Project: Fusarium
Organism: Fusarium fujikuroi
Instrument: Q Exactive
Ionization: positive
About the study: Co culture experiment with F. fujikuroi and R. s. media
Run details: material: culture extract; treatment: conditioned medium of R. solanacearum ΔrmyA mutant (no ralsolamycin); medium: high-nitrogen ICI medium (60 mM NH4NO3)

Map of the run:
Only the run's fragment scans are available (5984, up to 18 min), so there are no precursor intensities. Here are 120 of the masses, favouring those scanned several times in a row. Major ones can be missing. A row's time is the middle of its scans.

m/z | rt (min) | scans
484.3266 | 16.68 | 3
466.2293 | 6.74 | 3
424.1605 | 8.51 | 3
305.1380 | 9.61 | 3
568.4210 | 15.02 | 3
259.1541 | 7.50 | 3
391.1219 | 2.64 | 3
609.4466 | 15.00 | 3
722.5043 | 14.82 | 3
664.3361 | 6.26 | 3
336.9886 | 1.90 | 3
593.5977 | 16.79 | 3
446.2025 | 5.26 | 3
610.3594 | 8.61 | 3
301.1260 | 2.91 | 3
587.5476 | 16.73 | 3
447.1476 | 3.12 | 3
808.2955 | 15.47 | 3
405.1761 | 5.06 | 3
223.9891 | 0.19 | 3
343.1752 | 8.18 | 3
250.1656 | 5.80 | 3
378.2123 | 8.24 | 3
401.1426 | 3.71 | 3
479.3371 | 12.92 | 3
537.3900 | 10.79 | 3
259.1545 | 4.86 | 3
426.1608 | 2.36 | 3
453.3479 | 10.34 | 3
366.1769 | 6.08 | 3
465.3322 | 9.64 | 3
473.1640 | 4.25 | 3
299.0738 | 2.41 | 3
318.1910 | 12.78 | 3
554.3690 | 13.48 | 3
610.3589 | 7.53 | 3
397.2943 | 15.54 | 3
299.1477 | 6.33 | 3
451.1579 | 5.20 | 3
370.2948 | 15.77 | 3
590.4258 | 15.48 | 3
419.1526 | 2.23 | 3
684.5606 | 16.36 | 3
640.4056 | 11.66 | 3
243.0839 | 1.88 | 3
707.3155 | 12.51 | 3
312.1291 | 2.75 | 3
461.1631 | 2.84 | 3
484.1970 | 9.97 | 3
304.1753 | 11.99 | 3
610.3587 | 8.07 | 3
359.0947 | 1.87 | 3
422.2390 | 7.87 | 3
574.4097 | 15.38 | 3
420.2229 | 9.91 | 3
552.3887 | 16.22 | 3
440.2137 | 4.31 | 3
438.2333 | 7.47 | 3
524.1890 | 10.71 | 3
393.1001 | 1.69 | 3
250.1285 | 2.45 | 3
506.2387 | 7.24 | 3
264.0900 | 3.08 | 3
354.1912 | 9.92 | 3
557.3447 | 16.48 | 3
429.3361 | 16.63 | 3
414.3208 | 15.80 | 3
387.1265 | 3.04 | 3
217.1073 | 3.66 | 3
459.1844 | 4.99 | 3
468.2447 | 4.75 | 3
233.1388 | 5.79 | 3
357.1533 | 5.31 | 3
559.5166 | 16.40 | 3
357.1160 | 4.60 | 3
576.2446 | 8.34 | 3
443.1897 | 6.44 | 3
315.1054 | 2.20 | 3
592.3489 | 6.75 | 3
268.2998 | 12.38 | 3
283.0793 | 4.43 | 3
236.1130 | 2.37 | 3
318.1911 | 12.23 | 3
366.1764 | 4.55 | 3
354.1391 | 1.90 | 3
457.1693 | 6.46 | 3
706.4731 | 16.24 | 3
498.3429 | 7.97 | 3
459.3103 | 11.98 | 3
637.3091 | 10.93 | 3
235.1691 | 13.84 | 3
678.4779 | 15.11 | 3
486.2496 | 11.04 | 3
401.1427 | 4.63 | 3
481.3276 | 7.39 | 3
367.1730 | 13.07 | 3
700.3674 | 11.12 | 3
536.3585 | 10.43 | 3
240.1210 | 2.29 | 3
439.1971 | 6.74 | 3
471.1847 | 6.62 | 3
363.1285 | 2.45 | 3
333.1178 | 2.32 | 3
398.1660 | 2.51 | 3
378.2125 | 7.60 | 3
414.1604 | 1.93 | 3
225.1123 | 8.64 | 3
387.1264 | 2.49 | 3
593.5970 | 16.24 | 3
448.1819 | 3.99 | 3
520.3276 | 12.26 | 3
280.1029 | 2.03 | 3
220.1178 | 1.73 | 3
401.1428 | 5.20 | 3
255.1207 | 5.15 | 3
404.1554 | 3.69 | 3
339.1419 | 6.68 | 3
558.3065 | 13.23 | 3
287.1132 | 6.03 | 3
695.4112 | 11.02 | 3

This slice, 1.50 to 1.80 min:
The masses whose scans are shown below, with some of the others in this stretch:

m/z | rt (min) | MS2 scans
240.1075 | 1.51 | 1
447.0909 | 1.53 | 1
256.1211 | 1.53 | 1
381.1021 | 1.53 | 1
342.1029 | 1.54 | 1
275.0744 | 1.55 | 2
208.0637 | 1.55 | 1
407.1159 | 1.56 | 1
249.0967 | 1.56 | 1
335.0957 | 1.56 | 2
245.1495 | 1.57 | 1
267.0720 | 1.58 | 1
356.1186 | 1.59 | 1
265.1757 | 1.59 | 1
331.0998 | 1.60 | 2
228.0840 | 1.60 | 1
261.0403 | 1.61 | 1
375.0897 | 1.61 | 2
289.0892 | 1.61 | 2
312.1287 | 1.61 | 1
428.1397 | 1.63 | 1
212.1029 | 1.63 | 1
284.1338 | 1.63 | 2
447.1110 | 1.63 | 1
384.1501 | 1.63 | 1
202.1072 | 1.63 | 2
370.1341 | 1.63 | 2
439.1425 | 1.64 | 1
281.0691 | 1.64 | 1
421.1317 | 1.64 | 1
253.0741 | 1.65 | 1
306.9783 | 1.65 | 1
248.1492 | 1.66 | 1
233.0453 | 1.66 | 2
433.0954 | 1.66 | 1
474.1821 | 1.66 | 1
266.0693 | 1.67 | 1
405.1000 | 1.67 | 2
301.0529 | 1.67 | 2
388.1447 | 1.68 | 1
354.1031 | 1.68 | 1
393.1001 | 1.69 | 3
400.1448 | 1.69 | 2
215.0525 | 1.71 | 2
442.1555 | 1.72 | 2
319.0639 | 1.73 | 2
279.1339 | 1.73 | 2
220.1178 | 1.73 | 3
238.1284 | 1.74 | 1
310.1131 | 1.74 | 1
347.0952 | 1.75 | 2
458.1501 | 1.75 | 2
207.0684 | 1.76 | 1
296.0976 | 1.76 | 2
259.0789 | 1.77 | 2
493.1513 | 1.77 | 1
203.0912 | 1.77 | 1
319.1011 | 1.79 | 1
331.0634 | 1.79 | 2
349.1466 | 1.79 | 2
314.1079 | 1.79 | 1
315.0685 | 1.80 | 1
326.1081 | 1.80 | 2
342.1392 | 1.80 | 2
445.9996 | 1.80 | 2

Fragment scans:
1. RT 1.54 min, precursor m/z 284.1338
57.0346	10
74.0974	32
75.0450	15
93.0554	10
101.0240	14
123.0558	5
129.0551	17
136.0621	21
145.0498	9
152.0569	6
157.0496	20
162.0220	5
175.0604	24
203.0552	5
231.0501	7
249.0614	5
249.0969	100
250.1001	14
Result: Composition C10H22NO8+; not identified further. Estimated probability 0.98.
Peak assignments:
- m/z 57.0346 C3H5O+
- m/z 75.0450 C3H7O2+
- m/z 93.0554 C3H9O3+
- m/z 101.0240 C4H5O3+
- m/z 129.0551 C6H9O3+
- m/z 145.0498 C6H9O4+
- m/z 152.0569 C4H10NO5+
- m/z 157.0496 C7H9O4+
- m/z 175.0604 C7H11O5+
- m/z 203.0552 C8H11O6+
- m/z 249.0969 C10H17O7+ (loss of H2O + NH3)

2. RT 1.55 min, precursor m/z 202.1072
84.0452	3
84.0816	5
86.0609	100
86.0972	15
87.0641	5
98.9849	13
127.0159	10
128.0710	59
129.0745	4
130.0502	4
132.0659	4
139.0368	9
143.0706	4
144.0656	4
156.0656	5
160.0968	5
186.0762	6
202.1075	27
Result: C9H16NO4+; most likely C9H15NO4 as [M+H]+. No structure assigned. Estimated probability 0.85.
Peak assignments:
- m/z 84.0816 C5H10N+
- m/z 86.0609 C4H8NO+
- m/z 86.0972 C5H12N+
- m/z 128.0710 C6H10NO2+ (loss of C3H6O2)
- m/z 130.0502 C5H8NO3+ (loss of C4H8O)
- m/z 132.0659 C5H10NO3+ (loss of C4H6O)
- m/z 156.0656 C7H10NO3+ (loss of C2H6O)
- m/z 160.0968 C7H14NO3+ (loss of C2H2O)
- m/z 186.0762 C8H12NO4+ (loss of CH4)
- m/z 202.1075 precursor

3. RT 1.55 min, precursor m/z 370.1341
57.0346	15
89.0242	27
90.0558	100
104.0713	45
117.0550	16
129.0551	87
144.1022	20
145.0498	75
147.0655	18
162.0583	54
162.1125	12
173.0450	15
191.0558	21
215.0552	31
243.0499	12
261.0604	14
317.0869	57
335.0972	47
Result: Ion formula probably C13H24NO11+. Estimated probability 0.57.
Peak assignments:
- m/z 57.0346 C3H5O+
- m/z 89.0242 C3H5O3+
- m/z 90.0558 C3H8NO2+
- m/z 104.0713 C4H10NO2+
- m/z 117.0550 C5H9O3+
- m/z 129.0551 C6H9O3+
- m/z 144.1022 C7H14NO2+
- m/z 145.0498 C6H9O4+
- m/z 147.0655 C6H11O4+
- m/z 162.1125 C7H16NO3+
- m/z 173.0450 C7H9O5+
- m/z 191.0558 C7H11O6+
- m/z 243.0499 C10H11O7+
- m/z 261.0604 C10H13O8+
- m/z 317.0869 C13H17O9+ (loss of 2 H2O + NH3)
- m/z 335.0972 C13H19O10+ (loss of H2O + NH3)

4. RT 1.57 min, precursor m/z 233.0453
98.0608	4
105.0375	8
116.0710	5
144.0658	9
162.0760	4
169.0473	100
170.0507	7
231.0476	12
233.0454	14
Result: Fragments with one fitting formula: 144.0658 C6H10NO3+, 116.0710 C5H10NO2+.

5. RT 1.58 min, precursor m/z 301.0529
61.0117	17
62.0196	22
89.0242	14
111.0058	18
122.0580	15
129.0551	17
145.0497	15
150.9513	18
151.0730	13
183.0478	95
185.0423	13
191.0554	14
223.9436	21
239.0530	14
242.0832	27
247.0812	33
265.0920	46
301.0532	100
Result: Fragments with one fitting formula: 89.0242 C3H5O3+.

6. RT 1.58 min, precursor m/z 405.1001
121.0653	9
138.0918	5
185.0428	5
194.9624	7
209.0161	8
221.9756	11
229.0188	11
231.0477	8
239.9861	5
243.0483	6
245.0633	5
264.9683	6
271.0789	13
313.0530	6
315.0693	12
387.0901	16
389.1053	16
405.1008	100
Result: C14H22NaO12+; most likely C14H22O12 as [M+Na]+. No structure assigned. Another ion of the same compound would help confirm this. Estimated probability 0.91.
Peak assignments:
- m/z 121.0653 C8H9O+
- m/z 185.0428 C6H10NaO5+
- m/z 231.0477 C7H12NaO7+
- m/z 243.0483 C8H12NaO7+
- m/z 245.0633 C8H14NaO7+
- m/z 271.0789 C10H16NaO7+
- m/z 313.0530 C11H14NaO9+ (loss of C3H8O3)
- m/z 315.0693 C11H16NaO9+ (loss of C3H6O3)
- m/z 387.0901 C14H20NaO11+ (loss of H2O)
- m/z 405.1008 precursor

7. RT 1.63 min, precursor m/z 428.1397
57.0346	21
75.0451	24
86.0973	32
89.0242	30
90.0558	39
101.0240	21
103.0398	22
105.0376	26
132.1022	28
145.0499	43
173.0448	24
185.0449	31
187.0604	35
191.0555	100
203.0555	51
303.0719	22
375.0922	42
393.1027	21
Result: Mass differences fit H2O + NH3 to 393.1027. Fragments with one fitting formula: 103.0398 C4H7O3+, 101.0240 C4H5O3+, 90.0558 C3H8NO2+, 89.0242 C3H5O3+, 86.0973 C5H12N+, 75.0451 C3H7O2+, 57.0346 C3H5O+. Often a marker: 86.0973 (leucine or isoleucine immonium); isomers are possible. Ranked ion formulas (unconfirmed): C16H30NO8S2+, score 0.10.

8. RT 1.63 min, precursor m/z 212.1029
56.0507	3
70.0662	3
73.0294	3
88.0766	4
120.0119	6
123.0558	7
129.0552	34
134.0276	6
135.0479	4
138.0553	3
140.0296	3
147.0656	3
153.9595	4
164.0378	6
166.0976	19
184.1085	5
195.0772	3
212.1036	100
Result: C9H14N3O3+; most likely C9H13N3O3 as [M+H]+. No structure assigned. Estimated probability 0.84.
Peak assignments:
- m/z 56.0507 C3H6N+
- m/z 70.0662 C4H8N+
- m/z 73.0294 C3H5O2+
- m/z 88.0766 C4H10NO+
- m/z 123.0558 C6H7N2O+ (loss of C3H7NO2)
- m/z 129.0552 C6H9O3+ (loss of C3H5N3)
- m/z 138.0553 C7H8NO2+ (loss of C2H6N2O)
- m/z 166.0976 C8H12N3O+ (loss of CH2O2)
- m/z 184.1085 C8H14N3O2+ (loss of CO)
- m/z 195.0772 C9H11N2O3+ (loss of NH3)
- m/z 212.1036 precursor

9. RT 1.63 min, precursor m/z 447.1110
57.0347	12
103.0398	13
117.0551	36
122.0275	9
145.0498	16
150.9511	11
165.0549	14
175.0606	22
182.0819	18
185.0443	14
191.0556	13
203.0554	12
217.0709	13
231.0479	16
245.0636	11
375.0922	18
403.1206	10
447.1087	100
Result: Fragments with one fitting formula: 117.0551 C5H9O3+, 103.0398 C4H7O3+, 57.0347 C3H5O+.

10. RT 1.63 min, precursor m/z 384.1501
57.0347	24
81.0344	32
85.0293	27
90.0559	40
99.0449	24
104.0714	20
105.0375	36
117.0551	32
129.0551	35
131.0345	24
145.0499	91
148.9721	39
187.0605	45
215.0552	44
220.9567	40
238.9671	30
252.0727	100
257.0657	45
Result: Ion formula probably C14H26NO11+. Estimated probability 0.58.
Peak assignments:
- m/z 57.0347 C3H5O+
- m/z 81.0344 C5H5O+
- m/z 85.0293 C4H5O2+
- m/z 99.0449 C5H7O2+
- m/z 117.0551 C5H9O3+
- m/z 129.0551 C6H9O3+
- m/z 131.0345 C5H7O4+
- m/z 145.0499 C6H9O4+
- m/z 187.0605 C8H11O5+
- m/z 252.0727 C8H14NO8+
- m/z 257.0657 C11H13O7+

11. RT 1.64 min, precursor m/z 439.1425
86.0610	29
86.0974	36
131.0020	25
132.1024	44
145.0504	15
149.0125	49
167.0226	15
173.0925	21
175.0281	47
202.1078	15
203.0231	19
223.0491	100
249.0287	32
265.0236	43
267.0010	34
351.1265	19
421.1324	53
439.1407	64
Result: Mass differences fit H2O to 421.1324. Fragments with one fitting formula: 173.0925 C7H13N2O3+, 86.0974 C5H12N+, 86.0610 C4H8NO+. Often a marker: 86.0974 (leucine or isoleucine immonium); isomers are possible.

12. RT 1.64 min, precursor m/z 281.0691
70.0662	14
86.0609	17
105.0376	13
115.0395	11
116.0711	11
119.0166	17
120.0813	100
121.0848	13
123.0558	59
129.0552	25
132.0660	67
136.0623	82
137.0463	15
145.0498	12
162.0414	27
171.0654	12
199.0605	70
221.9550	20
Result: Mass differences fit C6H10O5 to 119.0166, C6H8O6 to 105.0376. Fragments with one fitting formula: 120.0813 C8H10N+, 116.0711 C5H10NO2+, 115.0395 C5H7O3+, 86.0609 C4H8NO+, 70.0662 C4H8N+. Often a marker: 120.0813 (phenylalanine immonium); isomers are possible.

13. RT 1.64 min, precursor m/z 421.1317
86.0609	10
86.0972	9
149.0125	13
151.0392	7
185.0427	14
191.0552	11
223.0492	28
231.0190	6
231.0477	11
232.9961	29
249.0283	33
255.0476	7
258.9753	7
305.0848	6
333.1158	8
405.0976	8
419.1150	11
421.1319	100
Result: Reads as metal adduct ion. Estimated probability 0.53.

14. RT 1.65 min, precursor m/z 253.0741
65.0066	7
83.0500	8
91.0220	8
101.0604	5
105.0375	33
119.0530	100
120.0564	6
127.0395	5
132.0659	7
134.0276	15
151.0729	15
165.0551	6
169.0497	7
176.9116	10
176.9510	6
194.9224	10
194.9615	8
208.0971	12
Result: Fragments with one fitting formula: 101.0604 C5H9O2+, 83.0500 C5H7O+. Ranked ion formulas (unconfirmed): C9H17O6S+, score 0.19.

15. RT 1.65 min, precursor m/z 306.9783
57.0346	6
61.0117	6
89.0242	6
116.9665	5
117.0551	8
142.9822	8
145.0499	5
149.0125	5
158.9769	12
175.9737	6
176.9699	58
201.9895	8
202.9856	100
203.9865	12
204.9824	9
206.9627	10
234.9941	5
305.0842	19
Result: Fragments with one fitting formula: 89.0242 C3H5O3+, 57.0346 C3H5O+.

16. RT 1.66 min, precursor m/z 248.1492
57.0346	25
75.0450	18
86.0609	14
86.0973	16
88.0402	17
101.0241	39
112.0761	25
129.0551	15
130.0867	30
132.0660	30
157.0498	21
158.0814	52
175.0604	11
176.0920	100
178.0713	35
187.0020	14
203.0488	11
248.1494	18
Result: C11H22NO5+; most likely C11H21NO5 as [M+H]+. No structure assigned. Estimated probability 0.81.
Peak assignments:
- m/z 57.0346 C3H5O+
- m/z 75.0450 C3H7O2+
- m/z 86.0609 C4H8NO+
- m/z 86.0973 C5H12N+
- m/z 88.0402 C3H6NO2+
- m/z 101.0241 C4H5O3+
- m/z 112.0761 C6H10NO+
- m/z 129.0551 C6H9O3+
- m/z 130.0867 C6H12NO2+
- m/z 132.0660 C5H10NO3+
- m/z 158.0814 C7H12NO3+ (loss of C4H10O2)
- m/z 175.0604 C7H11O5+ (loss of C4H11N)
- m/z 176.0920 C7H14NO4+ (loss of C4H8O)
- m/z 178.0713 C6H12NO5+ (loss of C5H10)
- m/z 248.1494 precursor

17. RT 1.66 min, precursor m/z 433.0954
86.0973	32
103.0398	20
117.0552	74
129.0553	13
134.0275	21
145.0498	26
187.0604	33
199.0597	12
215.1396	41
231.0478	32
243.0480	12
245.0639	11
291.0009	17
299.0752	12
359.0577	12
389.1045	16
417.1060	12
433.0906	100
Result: Fragments with one fitting formula: 117.0552 C5H9O3+, 103.0398 C4H7O3+, 86.0973 C5H12N+. Often a marker: 86.0973 (leucine or isoleucine immonium); isomers are possible.

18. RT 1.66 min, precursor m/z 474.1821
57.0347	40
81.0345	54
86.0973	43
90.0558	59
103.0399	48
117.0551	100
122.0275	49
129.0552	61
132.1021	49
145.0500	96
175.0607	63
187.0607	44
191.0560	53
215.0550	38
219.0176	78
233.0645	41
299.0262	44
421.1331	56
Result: Fragments with one fitting formula: 117.0551 C5H9O3+, 103.0399 C4H7O3+, 90.0558 C3H8NO2+, 86.0973 C5H12N+, 81.0345 C5H5O+, 57.0347 C3H5O+. Often a marker: 86.0973 (leucine or isoleucine immonium); isomers are possible.

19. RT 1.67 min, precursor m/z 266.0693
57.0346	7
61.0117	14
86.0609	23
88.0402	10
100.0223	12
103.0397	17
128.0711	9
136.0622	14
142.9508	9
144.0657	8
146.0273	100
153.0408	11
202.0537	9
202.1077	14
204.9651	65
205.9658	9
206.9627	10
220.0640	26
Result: C9H16NO6S+; most likely C9H15NO6S as [M+H]+. No structure assigned. Estimated probability 0.99. Likely class: Carboxylic acids and derivatives.
Peak assignments:
- m/z 57.0346 C3H5O+
- m/z 61.0117 C2H5S+
- m/z 86.0609 C4H8NO+
- m/z 88.0402 C3H6NO2+
- m/z 100.0223 C4H6NS+
- m/z 103.0397 C4H7O3+
- m/z 128.0711 C6H10NO2+
- m/z 144.0657 C6H10NO3+
- m/z 146.0273 C5H8NO2S+
- m/z 153.0408 C4H9O6+
- m/z 202.0537 C8H12NO3S+ (loss of CH2O2 + H2O)
- m/z 202.1077 C9H16NO4+ (loss of O2S)
- m/z 220.0640 C8H14NO4S+ (loss of CH2O2)

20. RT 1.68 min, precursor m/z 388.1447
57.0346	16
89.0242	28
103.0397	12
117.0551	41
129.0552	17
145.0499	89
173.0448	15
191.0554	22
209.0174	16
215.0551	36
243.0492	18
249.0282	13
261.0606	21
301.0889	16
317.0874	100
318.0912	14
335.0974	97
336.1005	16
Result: Ion formula probably C13H26NO12+. Another ion of the same compound would help confirm this. Estimated probability 0.85.
Peak assignments:
- m/z 57.0346 C3H5O+
- m/z 89.0242 C3H5O3+
- m/z 103.0397 C4H7O3+
- m/z 117.0551 C5H9O3+
- m/z 129.0552 C6H9O3+
- m/z 145.0499 C6H9O4+
- m/z 173.0448 C7H9O5+
- m/z 191.0554 C7H11O6+
- m/z 261.0606 C10H13O8+
- m/z 317.0874 C13H17O9+
- m/z 335.0974 C13H19O10+ (loss of 2 H2O + NH3)

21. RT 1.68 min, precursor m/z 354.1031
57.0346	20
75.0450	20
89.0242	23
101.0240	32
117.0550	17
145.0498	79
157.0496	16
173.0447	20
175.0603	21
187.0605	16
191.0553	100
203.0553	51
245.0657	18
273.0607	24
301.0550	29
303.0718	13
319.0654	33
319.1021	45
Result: C12H20NO11+; most likely C12H16O11 as [M+NH4]+. No structure assigned. Estimated probability 0.90.
Peak assignments:
- m/z 57.0346 C3H5O+
- m/z 75.0450 C3H7O2+
- m/z 89.0242 C3H5O3+
- m/z 101.0240 C4H5O3+
- m/z 117.0550 C5H9O3+
- m/z 145.0498 C6H9O4+
- m/z 157.0496 C7H9O4+
- m/z 173.0447 C7H9O5+
- m/z 175.0603 C7H11O5+
- m/z 187.0605 C8H11O5+
- m/z 191.0553 C7H11O6+
- m/z 203.0553 C8H11O6+
- m/z 245.0657 C10H13O7+
- m/z 273.0607 C11H13O8+
- m/z 301.0550 C12H13O9+ (loss of 2 H2O + NH3)
- m/z 319.0654 C12H15O10+ (loss of H2O + NH3)

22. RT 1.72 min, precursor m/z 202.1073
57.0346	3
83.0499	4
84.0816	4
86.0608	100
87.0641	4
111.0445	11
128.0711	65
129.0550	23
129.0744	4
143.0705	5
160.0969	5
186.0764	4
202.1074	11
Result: Composition C9H16NO4+; not identified further. Estimated probability 0.99.
Peak assignments:
- m/z 83.0499 C5H7O+
- m/z 84.0816 C5H10N+
- m/z 86.0608 C4H8NO+
- m/z 111.0445 C6H7O2+ (loss of C3H9NO2)
- m/z 128.0711 C6H10NO2+ (loss of C3H6O2)
- m/z 129.0550 C6H9O3+ (loss of C3H7NO)
- m/z 160.0969 C7H14NO3+ (loss of C2H2O)
- m/z 186.0764 C8H12NO4+ (loss of CH4)
- m/z 202.1074 precursor

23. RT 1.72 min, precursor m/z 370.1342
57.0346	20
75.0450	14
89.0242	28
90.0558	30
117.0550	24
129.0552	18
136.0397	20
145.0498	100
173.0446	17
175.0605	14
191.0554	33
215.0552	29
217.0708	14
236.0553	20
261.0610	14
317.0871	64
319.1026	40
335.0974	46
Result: Composition C13H24NO11+; not identified further. Estimated probability 0.99.
Peak assignments:
- m/z 57.0346 C3H5O+
- m/z 75.0450 C3H7O2+
- m/z 89.0242 C3H5O3+
- m/z 117.0550 C5H9O3+
- m/z 129.0552 C6H9O3+
- m/z 145.0498 C6H9O4+
- m/z 173.0446 C7H9O5+
- m/z 175.0605 C7H11O5+
- m/z 191.0554 C7H11O6+
- m/z 217.0708 C9H13O6+
- m/z 236.0553 C11H10NO5+
- m/z 261.0610 C10H13O8+
- m/z 317.0871 C13H17O9+ (loss of 2 H2O + NH3)
- m/z 335.0974 C13H19O10+ (loss of H2O + NH3)

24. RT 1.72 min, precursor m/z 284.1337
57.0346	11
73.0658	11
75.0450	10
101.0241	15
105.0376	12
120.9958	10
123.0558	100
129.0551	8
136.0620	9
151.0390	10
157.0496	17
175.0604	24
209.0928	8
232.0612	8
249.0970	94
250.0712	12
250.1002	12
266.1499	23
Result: Ion formula probably C10H22NO8+. This scan alone may not settle the call. Estimated probability 0.63.
Peak assignments:
- m/z 57.0346 C3H5O+
- m/z 73.0658 C4H9O+
- m/z 75.0450 C3H7O2+
- m/z 101.0241 C4H5O3+
- m/z 129.0551 C6H9O3+
- m/z 151.0390 C8H7O3+
- m/z 157.0496 C7H9O4+
- m/z 175.0604 C7H11O5+
- m/z 249.0970 C10H17O7+ (loss of H2O + NH3)

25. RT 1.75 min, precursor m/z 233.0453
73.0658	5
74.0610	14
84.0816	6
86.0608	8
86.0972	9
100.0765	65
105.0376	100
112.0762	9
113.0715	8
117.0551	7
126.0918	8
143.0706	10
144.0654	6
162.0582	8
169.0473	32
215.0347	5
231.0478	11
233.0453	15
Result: Fragments with one fitting formula: 144.0654 C6H10NO3+, 113.0715 C5H9N2O+, 100.0765 C5H10NO+, 86.0608 C4H8NO+, 84.0816 C5H10N+, 74.0610 C3H8NO+.

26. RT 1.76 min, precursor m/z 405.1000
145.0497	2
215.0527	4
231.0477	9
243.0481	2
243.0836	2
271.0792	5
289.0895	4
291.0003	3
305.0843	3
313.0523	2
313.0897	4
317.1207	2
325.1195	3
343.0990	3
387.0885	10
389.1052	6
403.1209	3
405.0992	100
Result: C14H22NaO12+; most likely C14H22O12 as [M+Na]+. No structure assigned. Another ion of the same compound would help confirm this. Estimated probability 0.89.
Peak assignments:
- m/z 145.0497 C6H9O4+
- m/z 215.0527 C7H12NaO6+
- m/z 231.0477 C7H12NaO7+
- m/z 243.0481 C8H12NaO7+
- m/z 243.0836 C9H16NaO6+
- m/z 271.0792 C10H16NaO7+
- m/z 289.0895 C10H18NaO8+
- m/z 305.0843 C10H18NaO9+
- m/z 313.0523 C11H14NaO9+ (loss of C3H8O3)
- m/z 313.0897 C12H18NaO8+ (loss of C2H4O4)
- m/z 317.1207 C12H22NaO8+ (loss of C2O4)
- m/z 405.0992 precursor

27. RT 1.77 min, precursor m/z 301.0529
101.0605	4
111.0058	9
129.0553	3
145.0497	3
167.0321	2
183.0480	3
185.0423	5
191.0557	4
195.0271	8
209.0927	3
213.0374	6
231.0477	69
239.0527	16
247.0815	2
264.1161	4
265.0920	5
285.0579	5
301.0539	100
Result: C10H14NaO9+; most likely C10H14O9 as [M+Na]+. No structure assigned. Another ion of the same compound would help confirm this. Estimated probability 0.78.
Peak assignments:
- m/z 101.0605 C5H9O2+
- m/z 111.0058 C3H4NaO3+
- m/z 145.0497 C6H9O4+
- m/z 185.0423 C6H10NaO5+
- m/z 191.0557 C7H11O6+
- m/z 195.0271 C7H8NaO5+
- m/z 213.0374 C7H10NaO6+ (loss of C3H4O3)
- m/z 231.0477 C7H12NaO7+ (loss of C3H2O2)
- m/z 239.0527 C9H12NaO6+ (loss of CH2O3)
- m/z 301.0539 precursor

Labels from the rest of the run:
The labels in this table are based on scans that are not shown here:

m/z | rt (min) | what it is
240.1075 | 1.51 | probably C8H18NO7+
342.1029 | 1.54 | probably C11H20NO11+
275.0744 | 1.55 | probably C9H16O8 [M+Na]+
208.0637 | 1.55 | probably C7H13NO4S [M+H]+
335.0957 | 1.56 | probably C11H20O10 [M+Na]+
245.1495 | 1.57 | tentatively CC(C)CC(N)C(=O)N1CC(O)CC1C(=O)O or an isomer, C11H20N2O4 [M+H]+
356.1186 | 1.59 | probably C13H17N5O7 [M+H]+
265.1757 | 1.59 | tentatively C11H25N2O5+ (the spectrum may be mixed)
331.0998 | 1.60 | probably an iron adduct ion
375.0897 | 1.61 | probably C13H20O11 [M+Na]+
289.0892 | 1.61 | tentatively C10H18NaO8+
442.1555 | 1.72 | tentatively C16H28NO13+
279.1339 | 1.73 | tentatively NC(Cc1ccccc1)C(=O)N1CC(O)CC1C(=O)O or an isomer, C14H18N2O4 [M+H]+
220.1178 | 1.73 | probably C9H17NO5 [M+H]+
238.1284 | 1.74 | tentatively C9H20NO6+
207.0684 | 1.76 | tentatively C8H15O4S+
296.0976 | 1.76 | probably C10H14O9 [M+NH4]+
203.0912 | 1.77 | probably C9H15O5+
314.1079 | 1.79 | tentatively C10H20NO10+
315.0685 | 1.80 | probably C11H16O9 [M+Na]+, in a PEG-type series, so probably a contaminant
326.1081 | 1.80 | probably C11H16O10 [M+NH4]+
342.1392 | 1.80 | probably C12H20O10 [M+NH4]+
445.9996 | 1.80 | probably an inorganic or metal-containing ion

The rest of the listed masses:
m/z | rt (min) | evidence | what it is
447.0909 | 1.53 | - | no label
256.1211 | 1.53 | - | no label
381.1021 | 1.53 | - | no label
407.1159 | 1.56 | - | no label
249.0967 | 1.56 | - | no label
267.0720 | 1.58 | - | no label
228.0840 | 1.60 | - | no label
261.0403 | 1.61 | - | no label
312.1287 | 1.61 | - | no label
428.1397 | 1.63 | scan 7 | no label
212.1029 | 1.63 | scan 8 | probably C9H13N3O3 [M+H]+
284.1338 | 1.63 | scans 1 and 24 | C10H22NO8+
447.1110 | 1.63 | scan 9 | no label
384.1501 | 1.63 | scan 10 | tentatively C14H26NO11+
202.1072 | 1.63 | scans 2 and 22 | probably C9H15NO4 [M+H]+
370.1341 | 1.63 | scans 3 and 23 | tentatively C13H24NO11+
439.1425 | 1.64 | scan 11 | no label
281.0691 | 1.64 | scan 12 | no label
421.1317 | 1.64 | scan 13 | probably a metal adduct ion
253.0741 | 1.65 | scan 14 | no label
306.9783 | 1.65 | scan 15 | no label
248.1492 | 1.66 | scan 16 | probably C11H21NO5 [M+H]+
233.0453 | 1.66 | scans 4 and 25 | no label
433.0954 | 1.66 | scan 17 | no label
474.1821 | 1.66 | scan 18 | no label
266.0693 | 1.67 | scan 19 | probably C9H15NO6S [M+H]+
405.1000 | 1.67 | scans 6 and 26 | probably C14H22O12 [M+Na]+
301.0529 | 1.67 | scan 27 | probably C10H14O9 [M+Na]+, in a PEG-type series, so probably a contaminant
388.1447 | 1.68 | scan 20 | tentatively C13H26NO12+
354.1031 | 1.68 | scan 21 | probably C12H16O11 [M+NH4]+
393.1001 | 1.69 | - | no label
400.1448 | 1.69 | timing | probably [M+NH4]+ of the molecule that gives 405.1000 (C14H22O12)
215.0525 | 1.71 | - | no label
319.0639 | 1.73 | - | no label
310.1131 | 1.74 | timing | probably [M+NH4]+ of the molecule that gives 315.0685 (C11H16O9), in a PEG-type series, so probably a contaminant
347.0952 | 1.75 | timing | probably [M+Na]+ of the molecule that gives 342.1392 (C12H20O10)
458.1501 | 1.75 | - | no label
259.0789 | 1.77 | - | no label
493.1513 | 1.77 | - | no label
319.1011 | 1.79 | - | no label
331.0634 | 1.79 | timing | probably [M+Na]+ of the molecule that gives 326.1081 (C11H16O10)
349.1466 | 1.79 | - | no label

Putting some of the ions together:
- At 1.67 min, 2 masses probably come from one molecule, C14H22O12: 405.1000 [M+Na]+ and 400.1448 [M+NH4]+.
- At 1.80 min, 2 masses probably come from one molecule, C11H16O9, in a PEG-type series, so probably a contaminant: 315.0685 [M+Na]+ and 310.1131 [M+NH4]+.
- At 1.80 min, 2 masses probably come from one molecule, C11H16O10: 326.1081 [M+NH4]+ and 331.0634 [M+Na]+.
- At 1.80 min, 2 masses probably come from one molecule, C12H20O10: 342.1392 [M+NH4]+ and 347.0952 [M+Na]+.